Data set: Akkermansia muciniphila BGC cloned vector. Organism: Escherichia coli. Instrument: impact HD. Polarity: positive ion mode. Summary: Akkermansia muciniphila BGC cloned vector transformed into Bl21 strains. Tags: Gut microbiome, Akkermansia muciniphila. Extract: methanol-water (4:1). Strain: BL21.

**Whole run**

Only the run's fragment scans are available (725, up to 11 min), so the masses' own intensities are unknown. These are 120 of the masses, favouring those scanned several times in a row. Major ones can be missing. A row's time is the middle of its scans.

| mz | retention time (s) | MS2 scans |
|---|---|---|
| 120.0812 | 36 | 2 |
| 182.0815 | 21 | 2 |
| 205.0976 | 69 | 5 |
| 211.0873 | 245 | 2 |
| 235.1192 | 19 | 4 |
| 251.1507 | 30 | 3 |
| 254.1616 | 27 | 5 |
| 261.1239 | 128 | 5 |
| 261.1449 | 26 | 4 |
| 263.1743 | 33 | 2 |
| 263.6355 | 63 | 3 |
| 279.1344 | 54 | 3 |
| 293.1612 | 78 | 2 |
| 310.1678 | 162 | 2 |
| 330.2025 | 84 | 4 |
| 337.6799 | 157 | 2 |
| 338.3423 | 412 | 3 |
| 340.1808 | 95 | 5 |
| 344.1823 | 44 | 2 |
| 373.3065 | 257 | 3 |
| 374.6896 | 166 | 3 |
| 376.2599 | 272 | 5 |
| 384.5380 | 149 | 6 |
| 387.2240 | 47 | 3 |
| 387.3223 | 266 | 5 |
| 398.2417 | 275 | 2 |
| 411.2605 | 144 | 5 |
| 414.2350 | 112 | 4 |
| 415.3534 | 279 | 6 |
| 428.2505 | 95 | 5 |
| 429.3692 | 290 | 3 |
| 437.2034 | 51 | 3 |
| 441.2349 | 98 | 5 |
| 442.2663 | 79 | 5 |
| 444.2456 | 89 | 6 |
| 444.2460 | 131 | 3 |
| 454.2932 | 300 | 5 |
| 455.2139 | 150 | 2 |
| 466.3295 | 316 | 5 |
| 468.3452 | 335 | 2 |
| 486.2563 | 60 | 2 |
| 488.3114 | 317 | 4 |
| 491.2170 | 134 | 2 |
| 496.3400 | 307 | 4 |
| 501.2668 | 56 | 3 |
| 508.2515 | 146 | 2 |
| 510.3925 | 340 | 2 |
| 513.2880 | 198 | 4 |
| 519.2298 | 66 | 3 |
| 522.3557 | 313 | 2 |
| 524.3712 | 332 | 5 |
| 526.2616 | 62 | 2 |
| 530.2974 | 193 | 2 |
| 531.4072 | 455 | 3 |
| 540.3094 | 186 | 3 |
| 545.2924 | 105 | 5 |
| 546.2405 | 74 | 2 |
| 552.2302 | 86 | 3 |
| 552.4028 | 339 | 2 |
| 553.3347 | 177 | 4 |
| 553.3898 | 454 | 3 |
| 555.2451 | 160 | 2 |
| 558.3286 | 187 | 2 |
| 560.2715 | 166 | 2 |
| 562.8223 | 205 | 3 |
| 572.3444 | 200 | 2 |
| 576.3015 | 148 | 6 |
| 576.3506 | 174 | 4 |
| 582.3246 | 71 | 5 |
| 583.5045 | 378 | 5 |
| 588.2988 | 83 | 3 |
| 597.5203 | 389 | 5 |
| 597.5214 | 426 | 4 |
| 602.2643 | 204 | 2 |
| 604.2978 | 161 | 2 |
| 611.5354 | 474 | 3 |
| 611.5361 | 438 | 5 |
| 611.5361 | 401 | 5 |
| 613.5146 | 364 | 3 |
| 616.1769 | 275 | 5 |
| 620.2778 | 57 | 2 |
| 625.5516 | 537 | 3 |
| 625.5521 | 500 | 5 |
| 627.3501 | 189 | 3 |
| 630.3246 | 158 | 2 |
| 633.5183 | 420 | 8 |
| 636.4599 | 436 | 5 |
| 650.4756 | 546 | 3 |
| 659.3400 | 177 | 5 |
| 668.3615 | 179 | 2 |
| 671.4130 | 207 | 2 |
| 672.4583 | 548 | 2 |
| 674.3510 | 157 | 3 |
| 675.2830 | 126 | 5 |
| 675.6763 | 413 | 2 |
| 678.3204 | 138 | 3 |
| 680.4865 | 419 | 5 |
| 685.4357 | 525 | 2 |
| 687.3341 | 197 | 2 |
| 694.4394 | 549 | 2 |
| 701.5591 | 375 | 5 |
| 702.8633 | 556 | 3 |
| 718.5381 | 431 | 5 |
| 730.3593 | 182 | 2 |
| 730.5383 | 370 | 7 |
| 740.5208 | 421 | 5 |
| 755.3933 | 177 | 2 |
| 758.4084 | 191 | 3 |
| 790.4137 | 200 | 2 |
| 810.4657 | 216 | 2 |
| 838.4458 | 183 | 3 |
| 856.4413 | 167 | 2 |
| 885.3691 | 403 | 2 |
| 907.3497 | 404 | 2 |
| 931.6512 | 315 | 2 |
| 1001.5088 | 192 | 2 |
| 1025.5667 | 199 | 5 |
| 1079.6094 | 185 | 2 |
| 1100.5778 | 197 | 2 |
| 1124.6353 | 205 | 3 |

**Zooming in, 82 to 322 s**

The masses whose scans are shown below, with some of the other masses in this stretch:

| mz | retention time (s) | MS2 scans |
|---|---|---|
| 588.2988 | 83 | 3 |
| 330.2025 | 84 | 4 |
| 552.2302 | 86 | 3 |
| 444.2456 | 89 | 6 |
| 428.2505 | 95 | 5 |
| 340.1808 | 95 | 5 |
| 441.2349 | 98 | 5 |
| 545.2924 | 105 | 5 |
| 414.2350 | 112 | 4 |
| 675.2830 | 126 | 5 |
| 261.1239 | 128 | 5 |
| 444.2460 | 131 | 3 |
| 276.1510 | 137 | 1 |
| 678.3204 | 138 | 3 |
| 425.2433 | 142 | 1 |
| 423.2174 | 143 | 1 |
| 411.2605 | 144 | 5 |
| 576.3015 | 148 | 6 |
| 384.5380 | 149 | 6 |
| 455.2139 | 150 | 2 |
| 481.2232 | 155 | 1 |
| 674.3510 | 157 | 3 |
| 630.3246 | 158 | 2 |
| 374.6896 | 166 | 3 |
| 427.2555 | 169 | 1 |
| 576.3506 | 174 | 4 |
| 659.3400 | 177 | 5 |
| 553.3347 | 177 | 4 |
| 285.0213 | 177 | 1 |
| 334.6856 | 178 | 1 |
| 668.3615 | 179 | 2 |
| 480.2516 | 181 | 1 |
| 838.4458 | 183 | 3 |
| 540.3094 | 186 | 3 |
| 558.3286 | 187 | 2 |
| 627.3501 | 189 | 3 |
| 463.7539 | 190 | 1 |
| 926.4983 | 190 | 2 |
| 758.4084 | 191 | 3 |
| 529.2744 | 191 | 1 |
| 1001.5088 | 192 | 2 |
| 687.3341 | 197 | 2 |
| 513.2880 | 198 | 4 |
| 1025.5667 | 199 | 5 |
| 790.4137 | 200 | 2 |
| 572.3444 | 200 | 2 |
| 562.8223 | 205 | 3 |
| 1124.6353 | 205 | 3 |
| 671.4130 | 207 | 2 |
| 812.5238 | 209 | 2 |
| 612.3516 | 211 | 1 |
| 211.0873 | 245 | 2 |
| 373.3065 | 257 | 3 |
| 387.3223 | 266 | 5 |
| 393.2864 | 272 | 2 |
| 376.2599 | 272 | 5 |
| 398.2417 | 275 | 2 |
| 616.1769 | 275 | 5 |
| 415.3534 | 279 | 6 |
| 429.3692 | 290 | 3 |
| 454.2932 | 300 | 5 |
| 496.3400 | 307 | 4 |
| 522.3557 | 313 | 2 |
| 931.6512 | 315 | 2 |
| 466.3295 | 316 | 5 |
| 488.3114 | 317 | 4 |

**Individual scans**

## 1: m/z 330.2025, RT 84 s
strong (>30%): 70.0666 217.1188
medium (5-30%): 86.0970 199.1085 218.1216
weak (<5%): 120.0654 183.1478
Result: Likely formula C15H27N3O5 ([M+H]+, ion C15H28N3O5+).
Fragment ions: 86.0970 C5H12N+; 199.1085 C9H15N2O3+; 217.1188 C9H17N2O4+
Chance of each structure for C15H27N3O5 [M+H]+: Ile-Pro-Thr, CCC(C)C(N)C(=O)N1CCCC1C(=O)NC(C(=O)O)C(C)O: 7%; Leu-Pro-Thr, CC(C)CC(N)C(=O)N1CCCC1C(=O)NC(C(=O)O)C(C)O: 3%; none of these: 90%

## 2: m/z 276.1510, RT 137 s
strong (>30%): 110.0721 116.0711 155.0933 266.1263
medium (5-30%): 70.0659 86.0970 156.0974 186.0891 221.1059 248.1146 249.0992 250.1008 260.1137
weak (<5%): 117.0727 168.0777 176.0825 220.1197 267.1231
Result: Fragments with one fitting formula: 155.0933 C6H11N4O+, 86.0970 C5H12N+, 70.0659 C4H8N+. Formula: undetermined. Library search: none.

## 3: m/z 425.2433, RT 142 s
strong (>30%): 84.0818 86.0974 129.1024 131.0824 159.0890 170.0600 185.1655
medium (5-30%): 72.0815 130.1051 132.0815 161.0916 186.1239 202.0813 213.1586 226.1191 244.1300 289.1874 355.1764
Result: Fragments with one fitting formula: 132.0815 C9H10N+, 86.0974 C5H12N+, 84.0818 C5H10N+, 72.0815 C4H10N+. Often a marker: 86.0974 (leucine or isoleucine immonium), 84.0818 (lysine or pipecolate immonium); isomers are possible. Formula: undetermined. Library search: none.

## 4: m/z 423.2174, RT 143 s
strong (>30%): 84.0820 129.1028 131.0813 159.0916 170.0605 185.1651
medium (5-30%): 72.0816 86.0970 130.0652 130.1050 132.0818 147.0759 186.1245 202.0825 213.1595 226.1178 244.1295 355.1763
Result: Fragments with one fitting formula: 159.0916 C10H11N2+, 132.0818 C9H10N+, 131.0813 C5H11N2O2+, 130.0652 C9H8N+, 129.1028 C6H13N2O+, 86.0970 C5H12N+, 72.0816 C4H10N+. Often a marker: 159.0916 (tryptophan immonium), 86.0970 (leucine or isoleucine immonium); isomers are possible. Formula: undetermined. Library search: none.

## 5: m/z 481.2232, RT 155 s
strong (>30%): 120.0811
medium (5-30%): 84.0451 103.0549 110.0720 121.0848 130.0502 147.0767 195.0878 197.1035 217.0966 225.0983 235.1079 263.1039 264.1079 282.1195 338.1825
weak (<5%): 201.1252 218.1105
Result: Fragments with one fitting formula: 147.0767 C5H11N2O3+, 130.0502 C5H8NO3+, 120.0811 C8H10N+, 103.0549 C8H7+, 84.0451 C4H6NO+. Often a marker: 120.0811 (phenylalanine immonium); isomers are possible. Formula: undetermined. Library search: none.

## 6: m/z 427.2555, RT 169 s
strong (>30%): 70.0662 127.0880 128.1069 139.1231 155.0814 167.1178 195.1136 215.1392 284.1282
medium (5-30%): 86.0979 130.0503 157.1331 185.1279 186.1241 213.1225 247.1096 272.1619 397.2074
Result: Likely formula C20H34N4O6 ([M+H]+, ion C20H35N4O6+).
Fragment ions: 70.0662 C4H8N+; 128.1069 C7H14NO+; 130.0503 C5H8NO3+; 139.1231 C8H15N2+; 155.0814 C7H11N2O2+; 157.1331 C8H17N2O+; 167.1178 C9H15N2O+; 186.1241 C8H16N3O2+; 195.1136 C10H15N2O2+; 215.1392 C10H19N2O3+; 272.1619 C12H22N3O4+; 284.1282 C17H18NO3+; 397.2074 C18H29N4O6+

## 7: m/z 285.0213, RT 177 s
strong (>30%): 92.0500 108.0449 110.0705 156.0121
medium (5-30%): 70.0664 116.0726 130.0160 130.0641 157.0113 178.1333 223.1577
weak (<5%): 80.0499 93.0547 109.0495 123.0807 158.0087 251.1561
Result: [M+H]+ of C10H9ClN4O2S, probably Sulfachloropyridazine, Nc1ccc(S(=O)(=O)Nc2ccc(Cl)nn2)cc1. Class: Benzene and substituted derivatives. A better scan would help confirm this.
Fragment ions: 92.0500 C6H6N+ (piece *c1ccc(N)cc1); 108.0449 C6H6NO+; 156.0121 C6H6NO2S+ (piece *S(=O)(=O)c1ccc(N)cc1)
Chance of each structure for C10H9ClN4O2S [M+H]+: Sulfachloropyridazine, Nc1ccc(S(=O)(=O)Nc2ccc(Cl)nn2)cc1: 85%; Sulfaclozine, Nc1ccc(S(=O)(=O)Nc2cncc(Cl)n2)cc1: 4%; none of these: 11%

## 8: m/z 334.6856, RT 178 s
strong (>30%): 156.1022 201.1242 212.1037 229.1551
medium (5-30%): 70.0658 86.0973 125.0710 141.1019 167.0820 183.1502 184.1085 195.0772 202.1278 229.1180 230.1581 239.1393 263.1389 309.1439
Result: Fragments with one fitting formula: 86.0973 C5H12N+, 70.0658 C4H8N+. Often a marker: 86.0973 (leucine or isoleucine immonium), 70.0658 (proline immonium); isomers are possible. Formula: undetermined. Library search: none.

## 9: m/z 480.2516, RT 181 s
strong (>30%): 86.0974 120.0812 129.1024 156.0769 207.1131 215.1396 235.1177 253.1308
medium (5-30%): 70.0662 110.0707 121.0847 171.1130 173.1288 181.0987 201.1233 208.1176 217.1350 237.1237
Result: Fragments with one fitting formula: 156.0769 C6H10N3O2+, 120.0812 C8H10N+, 86.0974 C5H12N+. Often a marker: 120.0812 (phenylalanine immonium), 86.0974 (leucine or isoleucine immonium); isomers are possible. Formula: undetermined. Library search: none.

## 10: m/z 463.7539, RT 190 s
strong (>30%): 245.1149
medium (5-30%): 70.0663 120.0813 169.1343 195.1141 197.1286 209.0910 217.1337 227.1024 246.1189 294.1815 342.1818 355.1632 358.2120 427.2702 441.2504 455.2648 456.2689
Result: Fragments with one fitting formula: 169.1343 C9H17N2O+, 120.0813 C8H10N+. Often a marker: 120.0813 (phenylalanine immonium); isomers are possible. Formula: undetermined. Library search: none.

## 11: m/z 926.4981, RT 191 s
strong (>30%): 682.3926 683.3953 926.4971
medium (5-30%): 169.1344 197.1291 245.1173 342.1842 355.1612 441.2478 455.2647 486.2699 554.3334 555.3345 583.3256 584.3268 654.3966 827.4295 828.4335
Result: [M+H]+ of C45H67N9O12; a weak lead is CCC(C)C(NC(=O)C(Cc1ccccc1)NC(=O)C1CCCN1C(=O)C1CCCN1C(=O)C(N)C(C)C)C(=O)NC(CCC(N)=O)C(=O)N1CCCC1C(=O)NC(CCC(=O)O)C(=O)O or something close to it.
Fragment ions: 169.1344 C9H17N2O+; 197.1291 C10H17N2O2+; 245.1173 C15H17O3+; 827.4295 C40H59N8O11+; 926.4971 C45H68N9O12+ (precursor)

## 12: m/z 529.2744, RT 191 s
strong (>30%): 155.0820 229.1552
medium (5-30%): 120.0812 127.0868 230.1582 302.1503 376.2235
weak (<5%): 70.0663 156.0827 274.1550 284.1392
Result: Fragments with one fitting formula: 155.0820 C7H11N2O2+, 127.0868 C6H11N2O+, 120.0812 C8H10N+. Formula: undetermined. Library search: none.

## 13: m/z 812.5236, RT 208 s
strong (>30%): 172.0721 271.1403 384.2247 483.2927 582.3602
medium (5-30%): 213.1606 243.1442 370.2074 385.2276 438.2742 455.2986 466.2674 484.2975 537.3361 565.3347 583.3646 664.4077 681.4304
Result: Fragments with one fitting formula: 172.0721 C6H10N3O3+. Formula: undetermined. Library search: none.

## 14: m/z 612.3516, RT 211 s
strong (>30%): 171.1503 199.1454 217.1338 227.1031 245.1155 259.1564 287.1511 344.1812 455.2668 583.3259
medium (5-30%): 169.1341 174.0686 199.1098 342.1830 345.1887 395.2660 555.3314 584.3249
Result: Fragments with one fitting formula: 171.1503 C9H19N2O+, 169.1341 C9H17N2O+. Formula: undetermined. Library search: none.

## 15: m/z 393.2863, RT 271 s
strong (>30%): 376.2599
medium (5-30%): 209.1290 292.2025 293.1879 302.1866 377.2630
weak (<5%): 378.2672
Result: [M+NH4]+ of C21H33N3O3; best candidate, uncertain: CC(C)(C)C(=O)Nc1cc(NC(=O)C(C)(C)C)cc(NC(=O)C(C)(C)C)c1. Class: Benzene and substituted derivatives.
Fragment ions: 209.1290 C11H17N2O2+; 292.2025 C16H26N3O2+; 293.1879 C16H25N2O3+; 376.2599 C21H34N3O3+
Chance of each structure for C21H33N3O3 [M+NH4]+: CC(C)(C)C(=O)Nc1cc(NC(=O)C(C)(C)C)cc(NC(=O)C(C)(C)C)c1: 67%; N-[3,5-bis(2-methylbutanoylamino)phenyl]-2-methylbutanamide, CCC(C)C(=O)Nc1cc(NC(=O)C(C)CC)cc(NC(=O)C(C)CC)c1: 5%; none of these: 28%

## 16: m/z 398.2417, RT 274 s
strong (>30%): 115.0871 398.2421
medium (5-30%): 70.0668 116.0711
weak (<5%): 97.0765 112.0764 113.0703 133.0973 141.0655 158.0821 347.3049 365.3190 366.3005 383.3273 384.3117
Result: Comes out with scan 15, and together they fit one molecule, C21H33N3O3, as [M+NH4]+ there and [M+Na]+ here. [M+Na]+ of C21H33N3O3; best candidate, uncertain: CC(C)(C)C(=O)Nc1cc(NC(=O)C(C)(C)C)cc(NC(=O)C(C)(C)C)c1. Class: Benzene and substituted derivatives. This ion alone may not settle the call.
Fragment ions: 115.0871 C5H11N2O+; 116.0711 C5H10NO2+; 133.0973 C5H13N2O2+; 141.0655 C6H9N2O2+; 158.0821 C7H12NO3+; 398.2421 C21H33N3NaO3+ (precursor)

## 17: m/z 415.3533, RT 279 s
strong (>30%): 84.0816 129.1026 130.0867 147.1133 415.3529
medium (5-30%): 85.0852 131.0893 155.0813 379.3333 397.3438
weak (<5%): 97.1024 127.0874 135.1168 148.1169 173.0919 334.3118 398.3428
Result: [M+H]+ of C23H46N2O4; a weak lead is CCCCCCCCCCCCCCC(O)CC(=O)NC(CCCCN)C(=O)O or something close to it. Class: Carboxylic acids and derivatives.
Fragment ions: 84.0816 C5H10N+; 127.0874 C6H11N2O+; 129.1026 C6H13N2O+; 130.0867 C6H12NO2+; 147.1133 C6H15N2O2+; 155.0813 C7H11N2O2+; 334.3118 C22H40NO+; 379.3333 C23H43N2O2+; 397.3438 C23H45N2O3+; 415.3529 C23H47N2O4+ (precursor)

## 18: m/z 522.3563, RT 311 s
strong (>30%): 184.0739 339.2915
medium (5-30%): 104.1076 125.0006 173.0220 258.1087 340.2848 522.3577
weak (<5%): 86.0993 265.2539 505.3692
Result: Level 3: LPC 18:1 | C26H52NO7P | [M+H]+.
Fragment ions: 104.1076 C5H14NO+; 125.0006 C2H6O4P+; 173.0220 C3H10O6P+; 184.0739 C5H15NO4P+; 339.2915 C21H39O3+; 340.2848 C20H38NO3+; 522.3577 C26H53NO7P+ (precursor)

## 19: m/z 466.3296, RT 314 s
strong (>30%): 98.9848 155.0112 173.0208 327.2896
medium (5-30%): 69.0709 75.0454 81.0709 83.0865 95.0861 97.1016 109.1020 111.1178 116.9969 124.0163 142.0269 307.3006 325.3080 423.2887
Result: Ion formula C23H49NO6P+; adduct and structure open. Class: Glycerophospholipids.
Fragment ions: 69.0709 C5H9+; 81.0709 C6H9+; 83.0865 C6H11+; 95.0861 C7H11+; 97.1016 C7H13+; 98.9848 H4O4P+; 109.1020 C8H13+; 111.1178 C8H15+; 124.0163 C2H7NO3P+; 142.0269 C2H9NO4P+; 155.0112 C3H8O5P+; 173.0208 C3H10O6P+; 307.3006 C21H39O+; 327.2896 C20H39O3+; 423.2887 C21H44O6P+

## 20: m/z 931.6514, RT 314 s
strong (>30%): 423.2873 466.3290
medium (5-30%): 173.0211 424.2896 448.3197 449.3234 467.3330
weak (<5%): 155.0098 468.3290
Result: Ion formula C46H97N2O12P2+; adduct and structure open. Class: Glycerophospholipids.
Fragment ions: 173.0211 C3H10O6P+; 448.3197 C23H47NO5P+; 466.3290 C23H49NO6P+; 468.3290 C33H42NO+

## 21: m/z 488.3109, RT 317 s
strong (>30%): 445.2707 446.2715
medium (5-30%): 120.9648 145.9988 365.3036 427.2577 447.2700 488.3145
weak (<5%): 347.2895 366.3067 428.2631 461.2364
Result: Likely formula C23H48NO6P ([M+Na]+, ion C23H48NNaO6P+). Class: Glycerophospholipids.
Fragment ions: 145.9988 C2H6NNaO3P+; 365.3036 C21H42NaO3+; 427.2577 C21H41NaO5P+; 445.2707 C21H43NaO6P+; 488.3145 C23H48NNaO6P+ (precursor)

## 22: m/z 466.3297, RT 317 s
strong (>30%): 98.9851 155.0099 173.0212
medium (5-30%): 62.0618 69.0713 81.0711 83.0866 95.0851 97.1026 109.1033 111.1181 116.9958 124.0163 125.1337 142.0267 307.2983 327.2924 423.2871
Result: Appears at about the same time as scan 21, and together they fit one molecule, C23H48NO6P, as [M+Na]+ there and [M+H]+ here. Likely the lipid LPE O-18:1 (C23H48NO6P, [M+H]+). This ion alone may not settle the call.
Fragment ions: 83.0866 C6H11+; 95.0851 C7H11+; 98.9851 H4O4P+; 111.1181 C8H15+; 124.0163 C2H7NO3P+; 125.1337 C9H17+; 142.0267 C2H9NO4P+; 155.0099 C3H8O5P+; 173.0212 C3H10O6P+; 423.2871 C21H44O6P+

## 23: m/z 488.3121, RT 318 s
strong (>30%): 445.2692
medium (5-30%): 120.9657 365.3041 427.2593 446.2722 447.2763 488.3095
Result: Elutes with scan 22, and together they fit one molecule, C23H48NO6P, as [M+H]+ there and [M+Na]+ here. That would make the ion C23H48NNaO6P+.
Fragment ions: 365.3041 C21H42NaO3+; 427.2593 C21H41NaO5P+; 445.2692 C21H43NaO6P+; 488.3095 C23H48NNaO6P+ (precursor)

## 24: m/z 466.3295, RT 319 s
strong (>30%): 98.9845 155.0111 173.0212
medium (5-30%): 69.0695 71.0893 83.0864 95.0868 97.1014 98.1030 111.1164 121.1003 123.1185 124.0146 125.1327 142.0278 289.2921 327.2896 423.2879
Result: Elutes with scan 21, and the two masses fit one molecule, C23H48NO6P, as [M+Na]+ there and [M+H]+ here. The ion is then C23H49NO6P+.
Fragment ions: 69.0695 C5H9+; 83.0864 C6H11+; 95.0868 C7H11+; 97.1014 C7H13+; 98.9845 H4O4P+; 111.1164 C8H15+; 125.1327 C9H17+; 142.0278 C2H9NO4P+; 155.0111 C3H8O5P+; 173.0212 C3H10O6P+; 327.2896 C20H39O3+; 423.2879 C21H44O6P+

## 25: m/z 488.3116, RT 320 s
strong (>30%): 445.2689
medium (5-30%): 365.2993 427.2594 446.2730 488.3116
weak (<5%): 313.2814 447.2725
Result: Elutes with scan 22, and the two masses fit one molecule, C23H48NO6P, as [M+H]+ there and [M+Na]+ here. That would make the ion C23H48NNaO6P+.
Fragment ions: 427.2594 C21H41NaO5P+; 445.2689 C21H43NaO6P+; 488.3116 C23H48NNaO6P+ (precursor)

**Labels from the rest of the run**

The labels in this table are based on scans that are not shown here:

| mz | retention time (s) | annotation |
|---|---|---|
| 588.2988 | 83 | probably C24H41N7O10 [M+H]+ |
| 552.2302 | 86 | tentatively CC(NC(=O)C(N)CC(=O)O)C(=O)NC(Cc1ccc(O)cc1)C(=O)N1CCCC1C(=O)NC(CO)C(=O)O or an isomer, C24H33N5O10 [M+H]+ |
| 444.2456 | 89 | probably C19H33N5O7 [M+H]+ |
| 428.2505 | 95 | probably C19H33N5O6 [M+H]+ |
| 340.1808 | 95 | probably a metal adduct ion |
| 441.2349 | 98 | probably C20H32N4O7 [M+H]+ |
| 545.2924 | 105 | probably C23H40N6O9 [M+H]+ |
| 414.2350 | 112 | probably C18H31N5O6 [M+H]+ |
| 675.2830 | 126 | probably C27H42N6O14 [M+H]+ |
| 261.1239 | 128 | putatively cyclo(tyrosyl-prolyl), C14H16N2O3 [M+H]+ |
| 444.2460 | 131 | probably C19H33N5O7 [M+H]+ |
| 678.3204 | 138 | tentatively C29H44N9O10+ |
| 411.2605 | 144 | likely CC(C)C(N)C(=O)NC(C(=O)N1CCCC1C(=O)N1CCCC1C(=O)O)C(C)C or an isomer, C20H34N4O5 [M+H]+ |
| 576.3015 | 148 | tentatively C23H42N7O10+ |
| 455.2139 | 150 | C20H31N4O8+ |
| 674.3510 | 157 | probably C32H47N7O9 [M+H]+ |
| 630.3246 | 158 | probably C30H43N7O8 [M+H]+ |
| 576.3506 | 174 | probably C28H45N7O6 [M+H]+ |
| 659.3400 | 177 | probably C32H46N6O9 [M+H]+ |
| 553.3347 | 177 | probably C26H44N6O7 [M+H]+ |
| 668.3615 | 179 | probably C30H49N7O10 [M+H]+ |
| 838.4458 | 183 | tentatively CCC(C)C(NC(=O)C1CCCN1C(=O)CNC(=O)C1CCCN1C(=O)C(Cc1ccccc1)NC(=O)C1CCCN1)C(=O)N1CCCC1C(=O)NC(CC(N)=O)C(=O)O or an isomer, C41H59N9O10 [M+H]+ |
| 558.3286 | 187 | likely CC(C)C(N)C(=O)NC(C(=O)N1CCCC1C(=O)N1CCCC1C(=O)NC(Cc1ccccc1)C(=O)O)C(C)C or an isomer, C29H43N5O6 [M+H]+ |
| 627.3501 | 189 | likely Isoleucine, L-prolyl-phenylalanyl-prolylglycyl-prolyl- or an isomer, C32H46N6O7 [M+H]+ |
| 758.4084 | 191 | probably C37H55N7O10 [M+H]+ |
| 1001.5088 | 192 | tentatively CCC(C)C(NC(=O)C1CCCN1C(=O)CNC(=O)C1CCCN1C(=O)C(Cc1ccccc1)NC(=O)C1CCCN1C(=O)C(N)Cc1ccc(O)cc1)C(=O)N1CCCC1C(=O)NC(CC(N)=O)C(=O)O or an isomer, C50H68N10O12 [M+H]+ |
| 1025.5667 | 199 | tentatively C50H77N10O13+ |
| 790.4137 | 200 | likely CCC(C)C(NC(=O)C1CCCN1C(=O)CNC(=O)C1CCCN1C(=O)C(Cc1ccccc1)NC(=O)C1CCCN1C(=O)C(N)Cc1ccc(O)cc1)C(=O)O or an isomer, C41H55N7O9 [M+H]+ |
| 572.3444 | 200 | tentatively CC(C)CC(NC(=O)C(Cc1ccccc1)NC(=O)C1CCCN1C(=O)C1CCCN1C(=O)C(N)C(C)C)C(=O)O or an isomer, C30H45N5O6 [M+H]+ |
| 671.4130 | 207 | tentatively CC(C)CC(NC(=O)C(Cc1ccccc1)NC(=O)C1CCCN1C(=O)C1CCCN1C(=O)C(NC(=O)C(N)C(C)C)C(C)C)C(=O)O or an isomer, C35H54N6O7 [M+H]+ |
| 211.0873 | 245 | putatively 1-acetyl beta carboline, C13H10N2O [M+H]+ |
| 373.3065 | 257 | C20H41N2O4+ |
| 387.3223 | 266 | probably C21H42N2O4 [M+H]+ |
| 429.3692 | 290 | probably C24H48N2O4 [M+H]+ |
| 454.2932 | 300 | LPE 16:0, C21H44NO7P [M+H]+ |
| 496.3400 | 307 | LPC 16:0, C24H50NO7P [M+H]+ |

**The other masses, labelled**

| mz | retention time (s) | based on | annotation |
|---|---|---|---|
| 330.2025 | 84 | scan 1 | probably C15H27N3O5 [M+H]+ |
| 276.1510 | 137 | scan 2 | not assigned |
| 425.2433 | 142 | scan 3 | not assigned |
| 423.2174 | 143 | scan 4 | not assigned |
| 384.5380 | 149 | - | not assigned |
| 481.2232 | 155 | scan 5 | not assigned |
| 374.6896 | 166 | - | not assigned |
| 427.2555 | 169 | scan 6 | probably C20H34N4O6 [M+H]+ |
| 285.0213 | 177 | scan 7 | likely Sulfachloropyridazine, C10H9ClN4O2S [M+H]+, often an added standard |
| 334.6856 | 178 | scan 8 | not assigned |
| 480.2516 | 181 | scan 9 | not assigned |
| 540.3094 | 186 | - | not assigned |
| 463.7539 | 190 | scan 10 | not assigned |
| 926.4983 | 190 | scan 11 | tentatively CCC(C)C(NC(=O)C(Cc1ccccc1)NC(=O)C1CCCN1C(=O)C1CCCN1C(=O)C(N)C(C)C)C(=O)NC(CCC(N)=O)C(=O)N1CCCC1C(=O)NC(CCC(=O)O)C(=O)O or an isomer, C45H67N9O12 [M+H]+ |
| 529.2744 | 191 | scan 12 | not assigned |
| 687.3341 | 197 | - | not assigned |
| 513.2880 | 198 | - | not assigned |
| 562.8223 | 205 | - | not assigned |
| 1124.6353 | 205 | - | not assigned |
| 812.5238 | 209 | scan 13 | not assigned |
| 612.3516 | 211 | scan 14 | not assigned |
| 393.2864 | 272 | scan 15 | tentatively CC(C)(C)C(=O)Nc1cc(NC(=O)C(C)(C)C)cc(NC(=O)C(C)(C)C)c1, C21H33N3O3 [M+NH4]+, usually a lab contaminant |
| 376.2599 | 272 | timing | probably [M+H]+ of the molecule that gives 393.2864 (C21H33N3O3), usually a lab contaminant |
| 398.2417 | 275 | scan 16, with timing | probably [M+Na]+ of the molecule that gives 393.2864 (C21H33N3O3), usually a lab contaminant |
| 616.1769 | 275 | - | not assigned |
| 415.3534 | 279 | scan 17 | tentatively CCCCCCCCCCCCCCC(O)CC(=O)NC(CCCCN)C(=O)O or an isomer, C23H46N2O4 [M+H]+ |
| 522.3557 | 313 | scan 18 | LPC 18:1, C26H52NO7P [M+H]+ |
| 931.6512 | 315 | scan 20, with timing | probably [2M+H]+ of the molecule that gives 466.3295 (likely LPE O-18:1) |
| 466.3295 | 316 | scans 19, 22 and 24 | likely LPE O-18:1, C23H48NO6P [M+H]+ |
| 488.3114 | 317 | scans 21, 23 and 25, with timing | probably [M+Na]+ of the molecule that gives 466.3295 (likely LPE O-18:1) |

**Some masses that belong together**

- At 272 s, 3 masses probably come from one molecule, tentatively CC(C)(C)C(=O)Nc1cc(NC(=O)C(C)(C)C)cc(NC(=O)C(C)(C)C)c1 (C21H33N3O3), usually a lab contaminant: 393.2864 [M+NH4]+, 376.2599 [M+H]+ and 398.2417 [M+Na]+.
- At 316 s, 3 masses probably come from one molecule, likely LPE O-18:1 (C23H48NO6P): 466.3295 [M+H]+, 488.3114 [M+Na]+ and 931.6512 [2M+H]+.